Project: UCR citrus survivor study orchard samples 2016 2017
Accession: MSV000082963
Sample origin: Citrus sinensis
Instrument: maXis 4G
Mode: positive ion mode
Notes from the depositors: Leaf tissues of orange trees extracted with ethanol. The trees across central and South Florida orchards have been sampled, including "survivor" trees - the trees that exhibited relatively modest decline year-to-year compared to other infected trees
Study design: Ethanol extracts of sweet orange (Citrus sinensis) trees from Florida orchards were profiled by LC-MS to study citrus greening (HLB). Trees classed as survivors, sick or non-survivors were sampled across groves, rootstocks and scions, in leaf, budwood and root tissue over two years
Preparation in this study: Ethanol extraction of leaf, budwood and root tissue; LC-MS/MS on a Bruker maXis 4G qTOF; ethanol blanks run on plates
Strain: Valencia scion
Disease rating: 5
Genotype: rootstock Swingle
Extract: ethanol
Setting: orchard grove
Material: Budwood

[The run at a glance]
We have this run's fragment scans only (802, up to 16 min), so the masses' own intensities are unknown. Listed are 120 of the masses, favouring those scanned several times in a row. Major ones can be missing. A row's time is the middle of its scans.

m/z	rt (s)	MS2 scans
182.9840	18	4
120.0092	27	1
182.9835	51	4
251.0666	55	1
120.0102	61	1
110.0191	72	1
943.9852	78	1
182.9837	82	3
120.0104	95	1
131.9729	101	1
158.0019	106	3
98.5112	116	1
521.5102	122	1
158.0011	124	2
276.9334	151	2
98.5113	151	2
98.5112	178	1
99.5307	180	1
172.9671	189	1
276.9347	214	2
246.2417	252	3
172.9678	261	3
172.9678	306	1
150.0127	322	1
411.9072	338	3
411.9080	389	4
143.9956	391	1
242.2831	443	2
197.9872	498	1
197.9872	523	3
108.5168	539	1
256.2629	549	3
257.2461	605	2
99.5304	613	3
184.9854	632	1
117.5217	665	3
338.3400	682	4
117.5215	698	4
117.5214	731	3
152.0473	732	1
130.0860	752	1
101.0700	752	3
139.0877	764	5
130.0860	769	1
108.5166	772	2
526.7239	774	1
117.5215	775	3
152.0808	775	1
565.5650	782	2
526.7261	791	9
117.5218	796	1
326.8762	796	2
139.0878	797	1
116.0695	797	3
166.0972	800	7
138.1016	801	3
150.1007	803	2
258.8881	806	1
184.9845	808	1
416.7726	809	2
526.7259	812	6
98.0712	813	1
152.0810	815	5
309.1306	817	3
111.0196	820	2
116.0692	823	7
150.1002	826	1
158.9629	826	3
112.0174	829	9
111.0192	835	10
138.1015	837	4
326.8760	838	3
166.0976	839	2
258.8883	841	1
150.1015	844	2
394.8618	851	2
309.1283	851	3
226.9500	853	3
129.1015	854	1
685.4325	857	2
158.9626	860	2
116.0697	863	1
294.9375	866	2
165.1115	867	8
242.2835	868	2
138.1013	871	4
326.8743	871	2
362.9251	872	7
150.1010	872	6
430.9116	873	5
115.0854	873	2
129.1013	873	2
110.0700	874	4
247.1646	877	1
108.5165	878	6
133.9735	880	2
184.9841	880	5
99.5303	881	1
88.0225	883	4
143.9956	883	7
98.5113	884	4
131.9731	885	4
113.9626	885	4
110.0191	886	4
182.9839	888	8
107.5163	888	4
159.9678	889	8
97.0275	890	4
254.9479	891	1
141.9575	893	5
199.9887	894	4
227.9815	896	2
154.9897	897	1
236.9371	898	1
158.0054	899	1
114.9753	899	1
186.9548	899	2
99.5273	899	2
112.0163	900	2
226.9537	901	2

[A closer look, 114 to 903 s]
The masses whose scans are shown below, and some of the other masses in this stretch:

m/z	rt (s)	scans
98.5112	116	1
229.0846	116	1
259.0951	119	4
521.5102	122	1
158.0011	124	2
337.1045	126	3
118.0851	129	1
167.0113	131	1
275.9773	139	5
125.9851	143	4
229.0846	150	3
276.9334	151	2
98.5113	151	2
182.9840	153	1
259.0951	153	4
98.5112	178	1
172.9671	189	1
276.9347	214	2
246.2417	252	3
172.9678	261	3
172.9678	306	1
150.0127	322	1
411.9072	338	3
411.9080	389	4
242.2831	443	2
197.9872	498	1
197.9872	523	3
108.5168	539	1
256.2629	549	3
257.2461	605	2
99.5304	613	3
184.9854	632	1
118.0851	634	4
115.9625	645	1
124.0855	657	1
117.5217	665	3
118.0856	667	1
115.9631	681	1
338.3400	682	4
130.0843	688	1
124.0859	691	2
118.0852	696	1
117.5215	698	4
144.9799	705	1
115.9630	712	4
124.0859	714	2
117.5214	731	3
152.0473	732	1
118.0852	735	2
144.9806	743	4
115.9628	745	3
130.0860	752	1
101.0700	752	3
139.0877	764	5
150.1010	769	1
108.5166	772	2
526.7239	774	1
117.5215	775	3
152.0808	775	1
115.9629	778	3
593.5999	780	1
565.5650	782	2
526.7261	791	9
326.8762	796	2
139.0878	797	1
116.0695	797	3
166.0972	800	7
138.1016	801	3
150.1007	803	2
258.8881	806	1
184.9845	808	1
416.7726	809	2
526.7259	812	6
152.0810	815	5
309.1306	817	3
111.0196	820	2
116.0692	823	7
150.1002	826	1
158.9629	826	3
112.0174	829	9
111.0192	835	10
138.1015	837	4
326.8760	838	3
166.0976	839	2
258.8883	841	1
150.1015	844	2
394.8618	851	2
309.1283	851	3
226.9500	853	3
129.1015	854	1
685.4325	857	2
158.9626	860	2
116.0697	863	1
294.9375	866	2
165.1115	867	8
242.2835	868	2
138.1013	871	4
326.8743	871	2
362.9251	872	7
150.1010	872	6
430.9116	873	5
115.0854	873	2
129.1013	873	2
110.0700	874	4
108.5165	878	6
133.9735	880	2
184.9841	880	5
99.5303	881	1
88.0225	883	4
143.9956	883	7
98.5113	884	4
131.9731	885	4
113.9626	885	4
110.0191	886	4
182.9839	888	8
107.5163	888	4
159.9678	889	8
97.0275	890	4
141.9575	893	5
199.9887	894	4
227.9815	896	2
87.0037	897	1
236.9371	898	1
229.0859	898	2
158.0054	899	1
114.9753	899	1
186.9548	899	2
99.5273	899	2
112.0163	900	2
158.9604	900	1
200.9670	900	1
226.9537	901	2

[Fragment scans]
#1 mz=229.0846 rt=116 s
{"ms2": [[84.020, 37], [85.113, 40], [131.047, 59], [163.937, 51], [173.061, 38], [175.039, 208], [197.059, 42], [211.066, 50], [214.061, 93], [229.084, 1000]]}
Ion formula C14H13O3+; adduct and structure open. A better scan would help confirm this.

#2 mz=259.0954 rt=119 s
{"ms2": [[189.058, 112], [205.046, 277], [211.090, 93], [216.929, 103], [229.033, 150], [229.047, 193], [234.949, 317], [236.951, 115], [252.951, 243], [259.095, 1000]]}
Ion formula C15H15O4+; adduct and structure open. A better scan would help confirm this.

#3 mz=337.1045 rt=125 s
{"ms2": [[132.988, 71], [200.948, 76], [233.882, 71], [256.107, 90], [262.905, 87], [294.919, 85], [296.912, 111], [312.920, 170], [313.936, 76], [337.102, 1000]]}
Best ion formula, uncertain: C18H18NaO5+. Another ion of the same compound would help confirm this.

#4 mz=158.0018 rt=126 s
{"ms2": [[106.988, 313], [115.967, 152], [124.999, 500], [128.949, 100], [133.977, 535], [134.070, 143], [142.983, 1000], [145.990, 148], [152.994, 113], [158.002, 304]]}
Reads as inorganic or metal-containing ion. (p = 0.80)

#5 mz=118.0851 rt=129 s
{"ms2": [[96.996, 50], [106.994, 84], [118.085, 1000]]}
Ion formula C5H12NO2+; adduct and structure open. A better scan would help confirm this.

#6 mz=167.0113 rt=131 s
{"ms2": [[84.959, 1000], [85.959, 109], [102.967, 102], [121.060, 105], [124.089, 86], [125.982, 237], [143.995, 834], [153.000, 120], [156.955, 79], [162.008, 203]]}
Reads as inorganic or metal-containing ion. (p = 0.80)

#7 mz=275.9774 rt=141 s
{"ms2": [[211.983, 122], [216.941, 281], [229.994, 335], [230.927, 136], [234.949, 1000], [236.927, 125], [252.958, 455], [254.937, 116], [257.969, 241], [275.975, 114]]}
Reads as inorganic or metal-containing ion. A better scan would help confirm this. (p = 0.76)

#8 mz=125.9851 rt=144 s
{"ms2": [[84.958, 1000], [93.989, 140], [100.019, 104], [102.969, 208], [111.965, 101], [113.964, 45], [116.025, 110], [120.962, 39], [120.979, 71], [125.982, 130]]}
Likely calcium adduct ion: CaC3H4NO2+. (p = 0.89)

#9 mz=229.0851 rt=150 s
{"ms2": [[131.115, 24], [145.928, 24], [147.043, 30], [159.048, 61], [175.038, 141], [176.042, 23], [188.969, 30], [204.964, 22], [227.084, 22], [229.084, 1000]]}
Best ion formula, uncertain: C14H13O3+.

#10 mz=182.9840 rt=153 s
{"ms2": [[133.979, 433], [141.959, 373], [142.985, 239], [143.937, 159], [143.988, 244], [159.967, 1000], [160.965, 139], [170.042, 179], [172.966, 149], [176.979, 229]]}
Reads as inorganic or metal-containing ion. A better scan would help confirm this. (p = 0.76)

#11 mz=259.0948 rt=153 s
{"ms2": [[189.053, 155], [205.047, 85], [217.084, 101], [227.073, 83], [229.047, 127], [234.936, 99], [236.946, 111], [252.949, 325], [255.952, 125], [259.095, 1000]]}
Ion formula C15H15O4+; adduct and structure open. A better scan would help confirm this.

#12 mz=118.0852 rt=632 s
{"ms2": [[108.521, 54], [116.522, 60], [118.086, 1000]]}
Best ion formula, uncertain: C5H12NO2+. A better scan would help confirm this.

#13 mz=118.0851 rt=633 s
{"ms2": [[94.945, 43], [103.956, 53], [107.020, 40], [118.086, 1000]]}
Best ion formula, uncertain: C5H12NO2+. A better scan would help confirm this.

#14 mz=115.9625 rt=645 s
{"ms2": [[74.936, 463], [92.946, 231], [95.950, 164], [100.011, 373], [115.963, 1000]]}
Reads as inorganic or metal-containing ion. A better scan would help confirm this. (p = 0.77)

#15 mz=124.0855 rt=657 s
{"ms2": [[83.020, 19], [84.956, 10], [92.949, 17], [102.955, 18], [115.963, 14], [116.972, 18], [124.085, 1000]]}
Best ion formula, uncertain: C6H10N3+.

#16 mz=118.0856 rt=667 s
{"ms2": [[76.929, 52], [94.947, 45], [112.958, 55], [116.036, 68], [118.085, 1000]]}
Ion formula C5H12NO2+; adduct and structure open. A better scan would help confirm this.

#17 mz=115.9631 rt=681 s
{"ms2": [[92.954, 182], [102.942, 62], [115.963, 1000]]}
Reads as inorganic or metal-containing ion. A better scan would help confirm this. (p = 0.71)

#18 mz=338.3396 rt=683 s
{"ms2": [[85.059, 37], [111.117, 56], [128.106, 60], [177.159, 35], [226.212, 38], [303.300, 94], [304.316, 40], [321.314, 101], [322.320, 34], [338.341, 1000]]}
Tentatively the lipid FA 22:1 amide (C22H43NO, [M+H]+).

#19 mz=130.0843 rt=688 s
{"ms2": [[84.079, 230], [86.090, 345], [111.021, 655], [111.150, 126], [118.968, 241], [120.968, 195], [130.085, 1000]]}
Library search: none. Formula: undetermined. Losses from the precursor: CH2O2 to 84.079.

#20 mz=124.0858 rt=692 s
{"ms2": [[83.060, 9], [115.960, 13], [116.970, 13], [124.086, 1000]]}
Ion formula C6H10N3+; adduct and structure open. A better scan would help confirm this.

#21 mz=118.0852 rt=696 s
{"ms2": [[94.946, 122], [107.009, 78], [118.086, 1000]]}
Ion formula C5H12NO2+; adduct and structure open. A better scan would help confirm this.

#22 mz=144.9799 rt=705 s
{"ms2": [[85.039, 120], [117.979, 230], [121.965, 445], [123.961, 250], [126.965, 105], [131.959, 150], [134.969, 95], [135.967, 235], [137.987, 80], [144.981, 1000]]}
Reads as inorganic or metal-containing ion. (p = 0.80)

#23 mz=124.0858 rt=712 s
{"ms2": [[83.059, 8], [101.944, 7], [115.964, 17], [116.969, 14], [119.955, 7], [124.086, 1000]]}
Ion formula C6H10N3+; adduct and structure open. A better scan would help confirm this.

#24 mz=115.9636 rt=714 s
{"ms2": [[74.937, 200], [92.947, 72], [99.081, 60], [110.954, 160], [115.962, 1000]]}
Reads as inorganic or metal-containing ion. A better scan would help confirm this. (p = 0.78)

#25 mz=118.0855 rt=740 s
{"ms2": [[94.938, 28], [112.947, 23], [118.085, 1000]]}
Ion formula C5H12NO2+; adduct and structure open. A better scan would help confirm this.

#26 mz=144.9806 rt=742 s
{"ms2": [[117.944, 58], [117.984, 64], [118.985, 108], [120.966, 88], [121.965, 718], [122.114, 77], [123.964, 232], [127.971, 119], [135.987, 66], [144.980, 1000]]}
Best ion formula, uncertain: C2H7ClO3P+. A better scan would help confirm this.

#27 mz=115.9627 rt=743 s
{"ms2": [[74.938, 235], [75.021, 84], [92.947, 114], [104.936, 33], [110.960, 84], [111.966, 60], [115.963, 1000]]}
Reads as inorganic or metal-containing ion. A better scan would help confirm this. (p = 0.76)

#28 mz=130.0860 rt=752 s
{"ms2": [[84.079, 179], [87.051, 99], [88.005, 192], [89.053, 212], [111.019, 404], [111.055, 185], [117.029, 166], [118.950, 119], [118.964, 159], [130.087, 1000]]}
Ion formula C6H12NO2+; adduct and structure open.

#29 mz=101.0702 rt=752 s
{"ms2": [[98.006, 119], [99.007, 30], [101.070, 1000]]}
Ion formula C4H9N2O+; adduct and structure open. A better scan would help confirm this.

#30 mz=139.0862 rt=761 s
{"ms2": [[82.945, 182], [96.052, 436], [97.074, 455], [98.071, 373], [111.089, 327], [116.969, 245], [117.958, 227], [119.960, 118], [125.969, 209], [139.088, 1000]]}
Best ion formula, uncertain: C7H11N2O+. A better scan would help confirm this.

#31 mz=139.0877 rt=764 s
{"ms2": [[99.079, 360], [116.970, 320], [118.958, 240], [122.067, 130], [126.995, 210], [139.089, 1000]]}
Best ion formula, uncertain: C7H11N2O+. A better scan would help confirm this.

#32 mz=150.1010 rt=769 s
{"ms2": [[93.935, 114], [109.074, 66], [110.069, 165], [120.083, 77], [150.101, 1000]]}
Best ion formula, uncertain: C8H12N3+. A better scan would help confirm this.

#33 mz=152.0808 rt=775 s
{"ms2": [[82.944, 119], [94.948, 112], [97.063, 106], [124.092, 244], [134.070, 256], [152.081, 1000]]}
Best ion formula, uncertain: C7H10N3O+. A better scan would help confirm this.

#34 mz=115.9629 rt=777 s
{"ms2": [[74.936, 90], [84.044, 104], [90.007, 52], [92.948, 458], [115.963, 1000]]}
Reads as inorganic or metal-containing ion. A better scan would help confirm this. (p = 0.78)

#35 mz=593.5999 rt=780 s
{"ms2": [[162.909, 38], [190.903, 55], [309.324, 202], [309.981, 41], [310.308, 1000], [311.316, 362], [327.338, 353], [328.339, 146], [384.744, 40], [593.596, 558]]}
Best ion formula, uncertain: C38H77N2O2+. This spectrum alone may not be enough to confirm it. (p = 0.54).
Ranked candidates for C38H76N2O2 [M+H]+: CCCCCCCCCCCCCCCCCC(=O)NCCNC(=O)CCCCCCCCCCCCCCCCC: 32% | something else: 68%
Peak formulas, by exact mass: 309.324 = C20H41N2+ | 310.308 = C20H40NO+ | 327.338 = C20H43N2O+ | 593.596 = precursor

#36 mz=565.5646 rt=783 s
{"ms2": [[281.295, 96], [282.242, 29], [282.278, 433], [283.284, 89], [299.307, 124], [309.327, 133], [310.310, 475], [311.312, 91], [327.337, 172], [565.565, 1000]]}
Likely N-[2-(hexadecanoylamino)ethyl]octadecanamide, CCCCCCCCCCCCCCCCCC(=O)NCCNC(=O)CCCCCCCCCCCCCCC or a close isomer (C36H72N2O2, [M+H]+). (p = 0.72).
Peak formulas, by exact mass: 281.295 = C18H37N2+ | 282.242 = C17H32NO2+ | 282.278 = C18H36NO+ | 299.307 = C18H39N2O+ | 309.327 = C20H41N2+ | 310.310 = C20H40NO+ | 327.337 = C20H43N2O+ | 565.565 = precursor

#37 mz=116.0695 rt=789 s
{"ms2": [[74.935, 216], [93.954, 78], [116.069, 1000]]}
Best ion formula, uncertain: C5H10NO2+. A better scan would help confirm this.

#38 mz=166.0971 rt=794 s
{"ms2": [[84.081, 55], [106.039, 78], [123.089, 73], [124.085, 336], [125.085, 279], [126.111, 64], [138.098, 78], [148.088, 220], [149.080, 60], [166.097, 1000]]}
Ion C8H12N3O+, likely [M+H]+ of C8H11N3O; structure open. A better scan would help confirm this. (p = 0.82).
Ranked candidates for C8H11N3O [M+H]+: N-(2,5-dimethylpyrimidin-4-yl)acetamide, CC(=O)Nc1nc(C)ncc1C (in silico): 8% | CC(=O)Nc1cnc(C)nc1C (in silico): 4% | CC(=O)Nc1nc(C)cnc1C (in silico): 3% | something else: 85%
Peak formulas, by exact mass: 84.081 = C5H10N+ loss of C3H2N2O | 106.039 = C5H4N3+ loss of C3H8O | 124.085 = C6H10N3+ loss of C2H2O | 148.088 = C8H10N3+ loss of H2O | 166.097 = precursor

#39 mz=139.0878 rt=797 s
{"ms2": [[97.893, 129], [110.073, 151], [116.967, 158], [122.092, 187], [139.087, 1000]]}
Best ion formula, uncertain: C7H11N2O+. A better scan would help confirm this.

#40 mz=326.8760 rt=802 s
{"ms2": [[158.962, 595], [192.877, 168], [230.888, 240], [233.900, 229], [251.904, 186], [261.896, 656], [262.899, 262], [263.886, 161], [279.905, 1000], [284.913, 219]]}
Reads as inorganic or metal-containing ion. A better scan would help confirm this. (p = 0.74)

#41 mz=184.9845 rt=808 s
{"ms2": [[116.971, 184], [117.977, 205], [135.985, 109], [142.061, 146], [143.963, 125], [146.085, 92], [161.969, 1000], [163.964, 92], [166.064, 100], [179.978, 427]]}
Reads as inorganic or metal-containing ion. (p = 0.80)

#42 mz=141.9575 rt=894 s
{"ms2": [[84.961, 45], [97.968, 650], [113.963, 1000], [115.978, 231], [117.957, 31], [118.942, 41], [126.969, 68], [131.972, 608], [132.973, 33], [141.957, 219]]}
Reads as inorganic or metal-containing ion. (p = 0.80)

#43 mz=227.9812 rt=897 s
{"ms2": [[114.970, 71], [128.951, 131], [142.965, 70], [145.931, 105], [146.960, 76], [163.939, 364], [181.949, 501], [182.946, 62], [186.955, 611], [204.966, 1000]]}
Reads as inorganic or metal-containing ion. (p = 0.80)

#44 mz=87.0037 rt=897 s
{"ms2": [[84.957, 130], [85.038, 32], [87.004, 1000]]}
Reads as inorganic or metal-containing ion. A better scan would help confirm this. (p = 0.78)

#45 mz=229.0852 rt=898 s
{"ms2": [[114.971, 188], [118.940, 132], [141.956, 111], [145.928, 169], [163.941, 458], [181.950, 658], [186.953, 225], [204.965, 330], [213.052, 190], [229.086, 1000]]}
Ion formula C14H13O3+; adduct and structure open. A better scan would help confirm this. Much of the strong signal is not assigned to this ion.

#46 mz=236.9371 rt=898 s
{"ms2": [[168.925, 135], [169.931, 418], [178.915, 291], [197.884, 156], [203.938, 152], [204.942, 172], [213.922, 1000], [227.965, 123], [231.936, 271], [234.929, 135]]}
Reads as inorganic or metal-containing ion. (p = 0.80)

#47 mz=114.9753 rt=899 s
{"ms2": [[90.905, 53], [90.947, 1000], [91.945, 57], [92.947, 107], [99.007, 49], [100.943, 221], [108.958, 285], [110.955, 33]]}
Reads as inorganic or metal-containing ion. (p = 0.80)

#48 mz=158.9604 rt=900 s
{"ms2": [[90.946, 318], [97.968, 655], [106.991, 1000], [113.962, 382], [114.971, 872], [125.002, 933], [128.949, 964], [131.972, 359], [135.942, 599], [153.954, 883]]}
Reads as inorganic or metal-containing ion. (p = 0.80)

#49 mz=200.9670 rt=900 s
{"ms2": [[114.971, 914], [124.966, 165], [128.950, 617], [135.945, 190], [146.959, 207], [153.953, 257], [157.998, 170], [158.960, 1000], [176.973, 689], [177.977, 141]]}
Reads as inorganic or metal-containing ion. (p = 0.80)

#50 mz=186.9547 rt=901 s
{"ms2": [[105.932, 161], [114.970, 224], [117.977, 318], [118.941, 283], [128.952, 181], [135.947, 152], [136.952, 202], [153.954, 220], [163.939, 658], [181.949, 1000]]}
Reads as inorganic or metal-containing ion. (p = 0.80)

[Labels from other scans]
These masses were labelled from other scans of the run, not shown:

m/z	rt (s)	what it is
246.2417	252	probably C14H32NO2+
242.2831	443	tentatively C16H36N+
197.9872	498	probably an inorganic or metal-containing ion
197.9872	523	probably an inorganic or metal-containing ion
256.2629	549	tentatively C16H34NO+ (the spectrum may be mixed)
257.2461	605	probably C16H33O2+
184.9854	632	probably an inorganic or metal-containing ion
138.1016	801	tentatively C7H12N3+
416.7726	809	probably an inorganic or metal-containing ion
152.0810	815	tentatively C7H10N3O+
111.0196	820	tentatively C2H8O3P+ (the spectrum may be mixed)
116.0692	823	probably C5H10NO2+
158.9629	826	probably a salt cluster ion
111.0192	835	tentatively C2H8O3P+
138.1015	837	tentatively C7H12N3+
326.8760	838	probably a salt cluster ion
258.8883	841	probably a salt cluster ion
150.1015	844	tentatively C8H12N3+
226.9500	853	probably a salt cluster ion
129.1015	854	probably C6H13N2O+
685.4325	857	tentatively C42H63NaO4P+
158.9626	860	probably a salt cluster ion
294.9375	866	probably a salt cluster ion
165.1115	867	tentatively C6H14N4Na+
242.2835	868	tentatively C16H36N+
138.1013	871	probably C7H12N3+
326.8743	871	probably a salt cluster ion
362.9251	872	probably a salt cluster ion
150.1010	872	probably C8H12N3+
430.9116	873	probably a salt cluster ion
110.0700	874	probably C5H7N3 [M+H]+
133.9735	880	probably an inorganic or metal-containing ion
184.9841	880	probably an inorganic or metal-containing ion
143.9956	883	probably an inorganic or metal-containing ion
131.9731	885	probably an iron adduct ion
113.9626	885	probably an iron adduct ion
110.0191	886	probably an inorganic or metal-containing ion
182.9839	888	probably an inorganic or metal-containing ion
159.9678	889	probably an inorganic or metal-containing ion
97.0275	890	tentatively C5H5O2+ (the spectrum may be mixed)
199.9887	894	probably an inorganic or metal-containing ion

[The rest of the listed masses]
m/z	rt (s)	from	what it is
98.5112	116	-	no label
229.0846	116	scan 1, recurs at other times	probably C14H13O3+ (perhaps background, or a peak's tail)
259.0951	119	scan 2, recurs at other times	probably C15H15O4+ (perhaps background, or a peak's tail)
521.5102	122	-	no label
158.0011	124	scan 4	probably an inorganic or metal-containing ion
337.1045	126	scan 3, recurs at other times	tentatively C18H18NaO5+ (perhaps background, or a peak's tail)
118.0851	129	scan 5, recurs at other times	probably C5H12NO2+ (perhaps background, or a peak's tail)
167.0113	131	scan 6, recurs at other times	probably an inorganic or metal-containing ion (perhaps background, or a peak's tail)
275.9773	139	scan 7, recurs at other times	probably an inorganic or metal-containing ion (perhaps background, or a peak's tail)
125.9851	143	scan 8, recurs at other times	probably a calcium adduct ion (perhaps background, or a peak's tail)
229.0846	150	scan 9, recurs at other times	tentatively C14H13O3+ (perhaps background, or a peak's tail)
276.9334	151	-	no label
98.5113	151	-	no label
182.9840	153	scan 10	probably an inorganic or metal-containing ion
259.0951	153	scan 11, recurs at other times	probably C15H15O4+ (perhaps background, or a peak's tail)
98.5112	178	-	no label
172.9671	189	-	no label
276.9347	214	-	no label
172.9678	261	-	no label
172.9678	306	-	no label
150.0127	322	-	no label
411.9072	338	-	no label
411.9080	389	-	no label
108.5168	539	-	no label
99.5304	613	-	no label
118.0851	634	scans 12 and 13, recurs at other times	tentatively C5H12NO2+ (perhaps background, or a peak's tail)
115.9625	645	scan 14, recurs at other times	probably an inorganic or metal-containing ion (perhaps background, or a peak's tail)
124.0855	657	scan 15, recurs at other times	tentatively C6H10N3+ (perhaps background, or a peak's tail)
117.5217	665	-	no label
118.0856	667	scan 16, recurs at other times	probably C5H12NO2+ (perhaps background, or a peak's tail)
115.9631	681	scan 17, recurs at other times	probably an inorganic or metal-containing ion (perhaps background, or a peak's tail)
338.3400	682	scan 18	tentatively FA 22:1 amide, C22H43NO [M+H]+, usually a lab contaminant
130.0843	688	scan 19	no label
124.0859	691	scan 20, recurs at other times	probably C6H10N3+ (perhaps background, or a peak's tail)
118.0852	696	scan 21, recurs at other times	probably C5H12NO2+ (perhaps background, or a peak's tail)
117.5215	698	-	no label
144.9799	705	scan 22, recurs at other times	probably an inorganic or metal-containing ion (perhaps background, or a peak's tail)
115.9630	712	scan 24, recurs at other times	probably an inorganic or metal-containing ion (perhaps background, or a peak's tail)
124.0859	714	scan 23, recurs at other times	probably C6H10N3+ (perhaps background, or a peak's tail)
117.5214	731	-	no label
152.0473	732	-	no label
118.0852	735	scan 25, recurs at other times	probably C5H12NO2+ (perhaps background, or a peak's tail)
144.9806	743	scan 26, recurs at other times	tentatively C2H7ClO3P+ (perhaps background, or a peak's tail)
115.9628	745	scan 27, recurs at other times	probably an inorganic or metal-containing ion (perhaps background, or a peak's tail)
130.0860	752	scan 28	probably C6H12NO2+
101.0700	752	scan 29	probably C4H9N2O+
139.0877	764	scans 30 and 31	tentatively C7H11N2O+
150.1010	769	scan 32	tentatively C8H12N3+
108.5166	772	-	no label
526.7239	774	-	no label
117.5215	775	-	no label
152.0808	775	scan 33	tentatively C7H10N3O+
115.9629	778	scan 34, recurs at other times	probably an inorganic or metal-containing ion (perhaps background, or a peak's tail)
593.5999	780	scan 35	tentatively C38H77N2O2+
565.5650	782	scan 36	likely N-[2-(hexadecanoylamino)ethyl]octadecanamide or an isomer, C36H72N2O2 [M+H]+, usually a lab contaminant
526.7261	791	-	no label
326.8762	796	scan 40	probably an inorganic or metal-containing ion
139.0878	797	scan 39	tentatively C7H11N2O+
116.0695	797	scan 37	tentatively C5H10NO2+
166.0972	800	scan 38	probably C8H11N3O [M+H]+
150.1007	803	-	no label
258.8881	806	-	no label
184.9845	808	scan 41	probably an inorganic or metal-containing ion
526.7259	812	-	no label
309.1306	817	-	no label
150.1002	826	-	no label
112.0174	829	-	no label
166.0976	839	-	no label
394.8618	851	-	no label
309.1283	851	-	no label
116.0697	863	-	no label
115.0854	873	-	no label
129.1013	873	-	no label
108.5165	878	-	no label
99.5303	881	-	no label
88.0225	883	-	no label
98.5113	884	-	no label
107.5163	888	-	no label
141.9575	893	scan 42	probably an inorganic or metal-containing ion
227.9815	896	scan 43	probably an inorganic or metal-containing ion
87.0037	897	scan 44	probably an inorganic or metal-containing ion
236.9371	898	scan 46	probably an inorganic or metal-containing ion
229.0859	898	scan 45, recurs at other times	probably C14H13O3+ (the spectrum may be mixed) (perhaps background, or a peak's tail)
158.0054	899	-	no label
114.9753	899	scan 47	probably an inorganic or metal-containing ion
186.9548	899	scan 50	probably an inorganic or metal-containing ion
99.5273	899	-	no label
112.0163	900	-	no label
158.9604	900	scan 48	probably an inorganic or metal-containing ion
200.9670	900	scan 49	probably an inorganic or metal-containing ion
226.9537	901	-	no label